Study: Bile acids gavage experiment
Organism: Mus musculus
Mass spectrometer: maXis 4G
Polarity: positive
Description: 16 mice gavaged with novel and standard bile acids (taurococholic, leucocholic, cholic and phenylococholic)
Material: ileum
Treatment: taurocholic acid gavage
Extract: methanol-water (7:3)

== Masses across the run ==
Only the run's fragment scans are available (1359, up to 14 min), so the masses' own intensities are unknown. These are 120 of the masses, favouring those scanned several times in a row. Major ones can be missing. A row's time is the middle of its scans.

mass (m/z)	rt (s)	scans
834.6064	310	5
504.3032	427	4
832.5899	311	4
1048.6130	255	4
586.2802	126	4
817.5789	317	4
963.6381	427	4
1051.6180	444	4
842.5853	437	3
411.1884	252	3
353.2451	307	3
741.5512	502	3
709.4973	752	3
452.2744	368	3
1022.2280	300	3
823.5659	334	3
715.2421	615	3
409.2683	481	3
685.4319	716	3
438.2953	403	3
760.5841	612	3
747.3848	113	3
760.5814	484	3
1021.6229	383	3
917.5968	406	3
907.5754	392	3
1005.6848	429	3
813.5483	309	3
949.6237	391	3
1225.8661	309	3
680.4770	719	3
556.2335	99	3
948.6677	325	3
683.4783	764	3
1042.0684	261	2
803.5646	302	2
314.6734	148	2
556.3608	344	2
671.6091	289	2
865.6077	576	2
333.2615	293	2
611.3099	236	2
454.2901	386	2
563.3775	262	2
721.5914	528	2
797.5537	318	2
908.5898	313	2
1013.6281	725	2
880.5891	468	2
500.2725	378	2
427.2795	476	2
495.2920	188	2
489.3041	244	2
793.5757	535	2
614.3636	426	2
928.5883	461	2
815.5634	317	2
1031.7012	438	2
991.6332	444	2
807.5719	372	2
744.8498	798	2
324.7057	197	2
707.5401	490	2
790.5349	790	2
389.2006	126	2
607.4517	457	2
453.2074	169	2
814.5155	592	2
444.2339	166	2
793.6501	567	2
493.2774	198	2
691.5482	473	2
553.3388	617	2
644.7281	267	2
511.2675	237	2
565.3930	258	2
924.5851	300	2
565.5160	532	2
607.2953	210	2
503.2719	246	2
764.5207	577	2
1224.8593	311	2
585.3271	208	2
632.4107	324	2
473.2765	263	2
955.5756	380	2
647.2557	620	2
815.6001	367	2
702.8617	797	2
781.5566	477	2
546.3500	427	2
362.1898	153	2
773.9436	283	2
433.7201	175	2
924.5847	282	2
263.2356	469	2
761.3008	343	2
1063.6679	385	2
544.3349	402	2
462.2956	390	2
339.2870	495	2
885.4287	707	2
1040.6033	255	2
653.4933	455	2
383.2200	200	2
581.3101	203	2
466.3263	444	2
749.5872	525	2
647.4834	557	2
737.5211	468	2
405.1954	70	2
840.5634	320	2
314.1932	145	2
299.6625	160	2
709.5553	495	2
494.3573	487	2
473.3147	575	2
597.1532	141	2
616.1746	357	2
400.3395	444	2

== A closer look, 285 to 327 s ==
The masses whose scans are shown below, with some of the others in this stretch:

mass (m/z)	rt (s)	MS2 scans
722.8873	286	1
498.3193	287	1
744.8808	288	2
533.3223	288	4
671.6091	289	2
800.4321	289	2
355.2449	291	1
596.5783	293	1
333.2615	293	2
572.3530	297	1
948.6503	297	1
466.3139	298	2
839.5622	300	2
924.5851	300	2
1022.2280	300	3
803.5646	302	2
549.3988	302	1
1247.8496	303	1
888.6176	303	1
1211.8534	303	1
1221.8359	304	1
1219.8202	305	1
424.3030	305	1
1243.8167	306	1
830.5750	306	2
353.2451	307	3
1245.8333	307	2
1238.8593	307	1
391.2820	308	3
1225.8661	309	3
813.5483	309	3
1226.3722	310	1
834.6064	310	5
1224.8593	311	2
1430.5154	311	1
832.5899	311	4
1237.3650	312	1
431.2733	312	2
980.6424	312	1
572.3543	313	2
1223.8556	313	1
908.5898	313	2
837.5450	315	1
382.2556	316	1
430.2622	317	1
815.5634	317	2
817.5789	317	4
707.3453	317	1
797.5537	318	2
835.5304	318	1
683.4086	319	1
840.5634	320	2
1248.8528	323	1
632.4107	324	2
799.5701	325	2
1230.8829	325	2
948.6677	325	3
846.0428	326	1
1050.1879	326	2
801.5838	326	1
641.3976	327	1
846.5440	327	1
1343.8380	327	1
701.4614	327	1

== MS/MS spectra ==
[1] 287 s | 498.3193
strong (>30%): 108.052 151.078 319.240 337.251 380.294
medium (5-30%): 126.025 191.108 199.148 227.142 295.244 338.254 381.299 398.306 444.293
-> Mass differences fit C8H13NO5 to 295.244. No formula scored well. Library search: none.

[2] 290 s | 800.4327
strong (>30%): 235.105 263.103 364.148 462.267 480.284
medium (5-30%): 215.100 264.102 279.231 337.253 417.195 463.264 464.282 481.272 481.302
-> No formula scored well. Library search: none.

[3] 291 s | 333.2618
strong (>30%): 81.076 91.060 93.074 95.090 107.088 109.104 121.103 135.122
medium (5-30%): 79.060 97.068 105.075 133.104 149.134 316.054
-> Ion formula C18H37O5+; adduct and structure open. This scan alone may not settle the call. Some main peaks are unassigned, so the spectrum may be mixed.

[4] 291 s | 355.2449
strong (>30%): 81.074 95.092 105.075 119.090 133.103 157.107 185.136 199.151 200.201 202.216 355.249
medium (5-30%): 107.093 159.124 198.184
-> Small ions: 159.124 C6H15N4O+. No formula scored well. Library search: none.

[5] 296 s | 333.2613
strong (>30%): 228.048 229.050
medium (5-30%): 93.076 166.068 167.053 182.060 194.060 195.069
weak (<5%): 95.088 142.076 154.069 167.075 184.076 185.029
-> Ion formula probably C18H37O5+. This scan alone may not settle the call. Some main peaks are unassigned, so the spectrum may be mixed.

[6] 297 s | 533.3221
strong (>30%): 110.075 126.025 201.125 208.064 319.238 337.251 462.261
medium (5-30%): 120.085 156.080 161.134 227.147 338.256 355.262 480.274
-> Ion C26H49N2O7S+, likely [M+NH4]+ of C26H45NO7S; structure open. Estimated probability 0.78. Likely class: Steroids and steroid derivatives.
Structure candidates for C26H45NO7S [M+NH4]+, most likely first: taurohyocholic acid, CC(CCC(=O)NCCS(=O)(=O)O)C1CCC2C3C(O)C(O)C4CC(O)CCC4(C)C3CCC12C 0.10; CC(CCC(=O)NCCS(=O)(=O)O)C1CCC2C3(O)CCC4CC(O)CCC4(C)C3CC(O)C12C 0.05; CC(CCC(=O)NCCS(=O)(=O)O)C1CCC2C3CC(O)C4CC(O)CCC4(C)C3CC(O)C12C 0.03; other 0.82

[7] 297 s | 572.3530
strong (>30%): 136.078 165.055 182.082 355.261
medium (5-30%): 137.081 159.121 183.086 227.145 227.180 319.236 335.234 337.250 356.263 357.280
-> [M+H]+ of C33H49NO7; probably Tyr-CA, CC(CCC(=O)NC(Cc1ccc(O)cc1)C(=O)O)C1CCC2C3C(O)CC4CC(O)CCC4(C)C3CC(O)C12C or a near isomer.

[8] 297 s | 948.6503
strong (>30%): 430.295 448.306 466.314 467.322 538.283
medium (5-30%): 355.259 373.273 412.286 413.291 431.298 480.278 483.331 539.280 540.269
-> [2M+NH4]+ of C26H43NO6, probably glycocholic acid, CC(CCC(=O)NCC(=O)O)C1CCC2C3C(O)CC4CC(O)CCC4(C)C3CC(O)C12C. Estimated probability 0.75. Likely class: Steroids and steroid derivatives. This ion alone may not settle the call.

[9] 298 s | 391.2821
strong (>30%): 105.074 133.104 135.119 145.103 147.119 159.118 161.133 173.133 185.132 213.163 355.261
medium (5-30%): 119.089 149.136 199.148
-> Ion formula C24H39O4+; adduct and structure open. This scan alone may not settle the call. Some main peaks are unassigned, so the spectrum may be mixed.

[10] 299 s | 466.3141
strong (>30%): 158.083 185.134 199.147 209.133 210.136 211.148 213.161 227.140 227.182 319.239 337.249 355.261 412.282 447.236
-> Appears at about the same time as scan 8, and the two masses fit one molecule, C26H43NO6, as [2M+NH4]+ there and [M+H]+ here. The ion is then C26H44NO6+.

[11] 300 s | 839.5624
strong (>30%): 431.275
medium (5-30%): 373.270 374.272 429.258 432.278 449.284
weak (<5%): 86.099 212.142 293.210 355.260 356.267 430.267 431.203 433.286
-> Ion formula C48H80NaO10+; adduct and structure open. Estimated probability 1.00.

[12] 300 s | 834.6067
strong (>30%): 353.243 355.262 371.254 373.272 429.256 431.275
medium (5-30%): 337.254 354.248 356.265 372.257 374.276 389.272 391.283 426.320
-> Ion formula probably C48H84NO10+. Estimated probability 0.85.

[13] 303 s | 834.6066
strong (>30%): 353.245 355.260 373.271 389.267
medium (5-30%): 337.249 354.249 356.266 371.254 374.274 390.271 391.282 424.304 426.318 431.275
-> Ion formula probably C48H84NO10+.

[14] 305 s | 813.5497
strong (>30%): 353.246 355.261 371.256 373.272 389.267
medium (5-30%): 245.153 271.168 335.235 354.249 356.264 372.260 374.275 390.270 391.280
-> Ion formula probably C48H77O10+. This ion alone may not settle the call.

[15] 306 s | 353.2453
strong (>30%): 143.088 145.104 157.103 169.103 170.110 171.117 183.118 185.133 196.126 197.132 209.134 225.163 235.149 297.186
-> Mass differences fit C4H8 to 297.186. Ion formula C24H33O2+; adduct and structure open. Estimated probability 1.00. Likely class: Steroids and steroid derivatives.

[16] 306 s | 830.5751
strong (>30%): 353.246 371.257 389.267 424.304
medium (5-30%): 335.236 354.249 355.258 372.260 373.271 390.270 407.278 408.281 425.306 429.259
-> Ion formula C48H80NO10+; adduct and structure open. This ion alone may not settle the call.

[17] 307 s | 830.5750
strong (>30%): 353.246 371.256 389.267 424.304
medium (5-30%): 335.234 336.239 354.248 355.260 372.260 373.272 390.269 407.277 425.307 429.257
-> Ion formula C48H80NO10+; adduct and structure open. This ion alone may not settle the call. Estimated probability 0.92.

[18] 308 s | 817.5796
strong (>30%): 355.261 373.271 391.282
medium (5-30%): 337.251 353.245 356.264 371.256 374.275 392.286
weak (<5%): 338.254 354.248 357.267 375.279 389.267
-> Ion formula C48H81O10+; adduct and structure open. This scan alone may not settle the call.

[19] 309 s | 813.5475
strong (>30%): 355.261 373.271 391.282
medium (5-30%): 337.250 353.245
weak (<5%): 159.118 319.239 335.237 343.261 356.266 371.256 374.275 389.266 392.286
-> Ion formula probably C48H77O10+. This ion alone may not settle the call.

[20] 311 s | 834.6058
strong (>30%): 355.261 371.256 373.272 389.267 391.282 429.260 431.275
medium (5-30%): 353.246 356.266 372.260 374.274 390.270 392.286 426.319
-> Ion formula probably C48H84NO10+. This ion alone may not settle the call.

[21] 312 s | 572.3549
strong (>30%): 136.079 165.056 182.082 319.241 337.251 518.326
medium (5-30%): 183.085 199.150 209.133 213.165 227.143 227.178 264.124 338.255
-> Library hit: Tyr-CA; C33H49NO7; [M+H]+; CC(CCC(=O)NC(Cc1ccc(O)cc1)C(=O)O)C1CCC2C3C(O)CC4CC(O)CCC4(C)C3CC(O)C12C. Stereochemistry is not determined.

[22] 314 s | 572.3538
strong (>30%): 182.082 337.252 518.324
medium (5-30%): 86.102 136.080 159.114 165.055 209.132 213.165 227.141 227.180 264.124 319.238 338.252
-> Mass differences fit 3 H2O to 518.324. Ion formula probably C33H50NO7+. This ion alone may not settle the call. Estimated probability 0.85.

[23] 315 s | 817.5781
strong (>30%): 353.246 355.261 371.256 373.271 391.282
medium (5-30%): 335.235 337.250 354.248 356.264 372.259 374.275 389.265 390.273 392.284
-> Ion formula C48H81O10+; adduct and structure open. This scan alone may not settle the call.

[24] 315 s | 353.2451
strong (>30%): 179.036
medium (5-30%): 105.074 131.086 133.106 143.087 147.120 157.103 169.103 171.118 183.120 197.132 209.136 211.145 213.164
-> Ion formula probably C24H33O2+. Some main peaks are unassigned, so the spectrum may be mixed.

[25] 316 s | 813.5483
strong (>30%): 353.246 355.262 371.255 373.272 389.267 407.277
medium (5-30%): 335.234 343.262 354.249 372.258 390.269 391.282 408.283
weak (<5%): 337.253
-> Ion formula C48H77O10+; adduct and structure open. This scan alone may not settle the call.

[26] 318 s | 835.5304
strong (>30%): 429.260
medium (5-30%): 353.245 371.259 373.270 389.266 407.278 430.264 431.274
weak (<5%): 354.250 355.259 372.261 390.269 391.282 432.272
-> Ion formula probably C48H76NaO10+. Estimated probability 0.85. Likely class: Steroids and steroid derivatives.

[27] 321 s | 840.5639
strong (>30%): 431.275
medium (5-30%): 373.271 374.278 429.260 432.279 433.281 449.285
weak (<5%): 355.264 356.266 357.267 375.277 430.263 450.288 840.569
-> Ion formula C48H80NaO10+; adduct and structure open. The selected precursor is its M+1 isotope peak. Estimated probability 0.98.

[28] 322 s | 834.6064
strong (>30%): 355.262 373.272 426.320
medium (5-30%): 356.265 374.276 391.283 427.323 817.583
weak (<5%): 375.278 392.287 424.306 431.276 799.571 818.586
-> Ion formula C48H84NO10+; adduct and structure open. Estimated probability 0.97. Likely class: Steroids and steroid derivatives.

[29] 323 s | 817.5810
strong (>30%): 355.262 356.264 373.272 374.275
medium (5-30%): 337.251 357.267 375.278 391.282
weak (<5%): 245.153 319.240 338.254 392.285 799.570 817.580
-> Ion formula C48H81O10+; adduct and structure open. This scan alone may not settle the call.

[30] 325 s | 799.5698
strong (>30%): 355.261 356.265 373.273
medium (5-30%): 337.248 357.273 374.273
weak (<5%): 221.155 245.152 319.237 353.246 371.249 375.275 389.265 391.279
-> Ion formula probably C48H79O9+. This ion alone may not settle the call.

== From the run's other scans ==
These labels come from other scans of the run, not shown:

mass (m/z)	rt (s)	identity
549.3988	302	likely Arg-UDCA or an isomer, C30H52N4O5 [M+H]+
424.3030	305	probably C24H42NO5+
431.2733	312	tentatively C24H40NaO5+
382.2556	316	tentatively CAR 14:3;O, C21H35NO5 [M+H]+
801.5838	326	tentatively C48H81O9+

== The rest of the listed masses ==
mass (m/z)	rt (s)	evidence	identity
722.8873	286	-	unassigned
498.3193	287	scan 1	unassigned
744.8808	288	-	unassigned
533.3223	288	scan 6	probably C26H45NO7S [M+NH4]+
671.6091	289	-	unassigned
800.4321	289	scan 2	unassigned
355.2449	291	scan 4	unassigned
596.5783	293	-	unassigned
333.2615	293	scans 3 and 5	probably C18H37O5+ (the spectrum may be mixed)
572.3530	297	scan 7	likely Tyr-CA or an isomer, C33H49NO7 [M+H]+
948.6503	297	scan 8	likely glycocholic acid, C26H43NO6 [2M+NH4]+
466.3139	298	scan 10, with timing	probably [M+H]+ of the molecule that gives 948.6503 (likely glycocholic acid)
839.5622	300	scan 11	C48H80NaO10+
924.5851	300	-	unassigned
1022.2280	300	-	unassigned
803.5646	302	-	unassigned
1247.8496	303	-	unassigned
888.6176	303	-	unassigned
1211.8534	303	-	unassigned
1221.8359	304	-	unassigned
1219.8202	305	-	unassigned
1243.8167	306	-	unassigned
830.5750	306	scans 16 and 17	probably C48H80NO10+
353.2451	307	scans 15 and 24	C24H33O2+
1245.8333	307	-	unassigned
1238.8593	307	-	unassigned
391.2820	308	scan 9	probably C24H39O4+ (the spectrum may be mixed)
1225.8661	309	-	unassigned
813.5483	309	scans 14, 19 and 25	tentatively C48H77O10+
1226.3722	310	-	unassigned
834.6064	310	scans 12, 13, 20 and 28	tentatively C48H84NO10+
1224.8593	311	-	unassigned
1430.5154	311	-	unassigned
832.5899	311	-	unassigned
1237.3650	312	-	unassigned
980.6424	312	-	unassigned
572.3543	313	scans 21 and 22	putatively Tyr-CA, C33H49NO7 [M+H]+
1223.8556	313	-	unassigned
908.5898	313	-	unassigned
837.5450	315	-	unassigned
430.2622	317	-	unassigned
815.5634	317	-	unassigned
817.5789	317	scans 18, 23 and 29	probably C48H81O10+
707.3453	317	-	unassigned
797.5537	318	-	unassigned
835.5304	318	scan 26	tentatively C48H76NaO10+
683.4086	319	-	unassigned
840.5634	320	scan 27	perhaps an isotope peak of C48H80NaO10+
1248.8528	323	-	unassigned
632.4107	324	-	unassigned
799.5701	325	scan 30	tentatively C48H79O9+
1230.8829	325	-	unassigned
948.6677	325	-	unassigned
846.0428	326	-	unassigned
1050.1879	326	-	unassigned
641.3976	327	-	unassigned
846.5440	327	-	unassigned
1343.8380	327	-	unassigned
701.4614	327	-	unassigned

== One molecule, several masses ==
- At 297 s, 2 masses probably come from one molecule, likely glycocholic acid (C26H43NO6): 948.6503 [2M+NH4]+ and 466.3139 [M+H]+.